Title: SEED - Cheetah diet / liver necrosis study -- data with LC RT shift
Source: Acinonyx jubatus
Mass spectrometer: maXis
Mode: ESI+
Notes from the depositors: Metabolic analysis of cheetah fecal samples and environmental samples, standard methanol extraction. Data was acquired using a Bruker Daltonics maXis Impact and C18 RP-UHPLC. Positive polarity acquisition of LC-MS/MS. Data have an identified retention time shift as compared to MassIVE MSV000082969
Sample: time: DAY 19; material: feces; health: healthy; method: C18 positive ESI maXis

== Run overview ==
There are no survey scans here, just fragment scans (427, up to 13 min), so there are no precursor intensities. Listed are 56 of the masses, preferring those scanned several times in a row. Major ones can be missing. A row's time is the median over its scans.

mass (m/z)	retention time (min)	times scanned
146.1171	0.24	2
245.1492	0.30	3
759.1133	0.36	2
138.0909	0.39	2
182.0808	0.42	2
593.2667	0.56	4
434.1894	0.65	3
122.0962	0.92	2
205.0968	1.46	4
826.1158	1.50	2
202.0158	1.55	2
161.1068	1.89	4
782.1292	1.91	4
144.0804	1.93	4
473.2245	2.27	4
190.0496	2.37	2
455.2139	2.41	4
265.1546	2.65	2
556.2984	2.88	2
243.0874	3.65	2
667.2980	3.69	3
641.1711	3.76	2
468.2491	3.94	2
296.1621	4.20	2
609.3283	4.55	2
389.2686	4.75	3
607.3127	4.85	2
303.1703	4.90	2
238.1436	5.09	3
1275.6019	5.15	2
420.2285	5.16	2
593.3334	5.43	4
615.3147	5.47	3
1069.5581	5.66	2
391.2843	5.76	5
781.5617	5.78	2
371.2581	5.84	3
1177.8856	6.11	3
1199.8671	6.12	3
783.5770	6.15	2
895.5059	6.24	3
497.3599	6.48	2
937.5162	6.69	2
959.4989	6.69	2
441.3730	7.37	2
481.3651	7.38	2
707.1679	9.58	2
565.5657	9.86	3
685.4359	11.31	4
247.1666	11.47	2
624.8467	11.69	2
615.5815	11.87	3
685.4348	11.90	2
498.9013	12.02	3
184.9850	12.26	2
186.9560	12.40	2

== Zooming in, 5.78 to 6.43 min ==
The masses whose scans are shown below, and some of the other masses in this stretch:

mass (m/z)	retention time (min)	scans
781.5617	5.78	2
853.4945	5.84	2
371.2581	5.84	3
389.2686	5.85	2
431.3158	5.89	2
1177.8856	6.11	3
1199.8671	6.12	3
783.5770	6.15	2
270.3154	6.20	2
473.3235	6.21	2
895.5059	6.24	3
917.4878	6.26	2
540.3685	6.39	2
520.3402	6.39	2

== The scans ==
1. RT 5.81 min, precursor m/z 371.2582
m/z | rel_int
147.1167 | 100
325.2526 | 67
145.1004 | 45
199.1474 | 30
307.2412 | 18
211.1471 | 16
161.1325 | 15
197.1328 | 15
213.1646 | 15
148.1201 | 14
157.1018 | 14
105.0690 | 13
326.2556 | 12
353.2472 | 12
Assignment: Ion formula C24H35O3+; adduct and structure open. (p = 1.00). Class: Steroids and steroid derivatives.
Fragment ions:
- 105.0690 C8H9+
- 145.1004 C11H13+
- 147.1167 C11H15+
- 157.1018 C12H13+
- 161.1325 C12H17+
- 197.1328 C15H17+
- 199.1474 C15H19+
- 211.1471 C16H19+
- 307.2412 C23H31+
- 325.2526 C23H33O+
- 353.2472 C24H33O2+

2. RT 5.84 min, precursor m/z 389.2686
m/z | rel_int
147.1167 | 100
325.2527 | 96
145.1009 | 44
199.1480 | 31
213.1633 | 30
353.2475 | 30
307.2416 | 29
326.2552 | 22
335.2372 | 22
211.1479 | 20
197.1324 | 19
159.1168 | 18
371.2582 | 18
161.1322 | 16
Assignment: Ion formula C24H37O4+; adduct and structure open. (p = 1.00). Class: Steroids and steroid derivatives.
Fragment ions:
- 145.1009 C11H13+
- 147.1167 C11H15+
- 159.1168 C12H15+
- 161.1322 C12H17+
- 197.1324 C15H17+
- 199.1480 C15H19+
- 211.1479 C16H19+
- 213.1633 C16H21+
- 307.2416 C23H31+
- 325.2527 C23H33O+
- 335.2372 C24H31O+
- 353.2475 C24H33O2+
- 371.2582 C24H35O3+

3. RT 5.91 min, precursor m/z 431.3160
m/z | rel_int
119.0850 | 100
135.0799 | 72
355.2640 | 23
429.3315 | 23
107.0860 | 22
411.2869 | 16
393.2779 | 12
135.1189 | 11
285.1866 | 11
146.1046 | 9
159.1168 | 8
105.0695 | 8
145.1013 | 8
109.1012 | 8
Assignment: Tentative composition C27H43O4+. (p = 0.70).
Fragment ions:
- 105.0695 C8H9+
- 107.0860 C8H11+
- 109.1012 C8H13+
- 119.0850 C9H11+
- 135.0799 C9H11O+
- 145.1013 C11H13+
- 159.1168 C12H15+
- 355.2640 C24H35O2+

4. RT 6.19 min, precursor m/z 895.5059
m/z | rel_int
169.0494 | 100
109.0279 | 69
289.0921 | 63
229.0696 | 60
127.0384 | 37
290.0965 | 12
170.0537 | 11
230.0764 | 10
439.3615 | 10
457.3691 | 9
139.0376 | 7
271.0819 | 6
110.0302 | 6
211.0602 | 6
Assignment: Ion formula C47H75O16+; adduct and structure open. (p = 0.94). Class: Prenol lipids.
Fragment ions:
- 109.0279 C6H5O2+
- 127.0384 C6H7O3+
- 169.0494 C8H9O4+
- 211.0602 C10H11O5+
- 229.0696 C10H13O6+
- 271.0819 C12H15O7+
- 289.0921 C12H17O8+

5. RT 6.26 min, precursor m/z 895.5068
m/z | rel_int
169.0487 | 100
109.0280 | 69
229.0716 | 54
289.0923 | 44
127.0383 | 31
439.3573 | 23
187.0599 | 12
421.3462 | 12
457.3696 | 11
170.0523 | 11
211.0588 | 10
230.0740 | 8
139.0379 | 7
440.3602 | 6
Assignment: Ion formula C47H75O16+; adduct and structure open. (p = 0.94). Class: Prenol lipids.
Fragment ions:
- 109.0280 C6H5O2+
- 127.0383 C6H7O3+
- 139.0379 C7H7O3+
- 169.0487 C8H9O4+
- 187.0599 C8H11O5+
- 211.0588 C10H11O5+
- 289.0923 C12H17O8+
- 421.3462 C30H45O+
- 439.3573 C30H47O2+

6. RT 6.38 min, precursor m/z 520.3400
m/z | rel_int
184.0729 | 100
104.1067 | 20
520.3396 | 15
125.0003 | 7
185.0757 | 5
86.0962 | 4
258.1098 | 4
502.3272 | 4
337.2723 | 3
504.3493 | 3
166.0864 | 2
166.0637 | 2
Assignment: lysophosphatidylcholine; LPC 18:2; C26H50NO7P; [M+H]+.
Fragment ions:
- 104.1067 C5H14NO+
- 125.0003 C2H6O4P+
- 184.0729 C5H15NO4P+
- 520.3396 C26H51NO7P+ (precursor)

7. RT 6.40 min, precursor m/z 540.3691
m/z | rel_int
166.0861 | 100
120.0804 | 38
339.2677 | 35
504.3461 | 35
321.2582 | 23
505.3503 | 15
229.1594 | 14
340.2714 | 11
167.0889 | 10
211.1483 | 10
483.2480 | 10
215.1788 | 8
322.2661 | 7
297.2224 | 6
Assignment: C33H49NO5, seen as [M+H]+. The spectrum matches Phe-DCA, CC(CCC(=O)NC(Cc1ccccc1)C(=O)O)C1CCC2C3CCC4CC(O)CCC4(C)C3CC(O)C12C (MSI level 2). The spectrum does not separate it from Phenylalanine conjugated chenodeoxycholic acid (CC(CCC(=O)NC(Cc1ccccc1)C(=O)O)C1CCC2C3C(O)CC4CC(O)CCC4(C)C3CCC12C).
Fragment ions:
- 120.0804 C8H10N+
- 166.0861 C9H12NO2+
- 211.1483 C16H19+
- 215.1788 C16H23+
- 321.2582 C24H33+
- 339.2677 C24H35O+
- 504.3461 C33H46NO3+

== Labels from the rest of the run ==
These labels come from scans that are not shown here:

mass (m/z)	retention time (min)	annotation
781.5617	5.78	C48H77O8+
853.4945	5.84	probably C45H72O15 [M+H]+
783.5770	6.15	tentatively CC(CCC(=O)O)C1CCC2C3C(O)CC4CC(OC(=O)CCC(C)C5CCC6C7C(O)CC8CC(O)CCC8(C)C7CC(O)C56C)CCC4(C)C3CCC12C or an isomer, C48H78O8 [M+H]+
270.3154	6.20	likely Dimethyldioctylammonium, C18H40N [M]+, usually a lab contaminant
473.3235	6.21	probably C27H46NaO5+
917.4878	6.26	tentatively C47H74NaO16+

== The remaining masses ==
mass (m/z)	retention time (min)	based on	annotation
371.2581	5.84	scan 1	C24H35O3+
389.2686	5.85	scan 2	C24H37O4+
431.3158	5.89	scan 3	tentatively C27H43O4+
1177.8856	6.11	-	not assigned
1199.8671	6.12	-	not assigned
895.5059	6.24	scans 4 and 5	C47H75O16+
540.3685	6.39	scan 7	putatively Phe-DCA or an isomer, C33H49NO5 [M+H]+
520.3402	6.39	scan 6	LPC 18:2, C26H50NO7P [M+H]+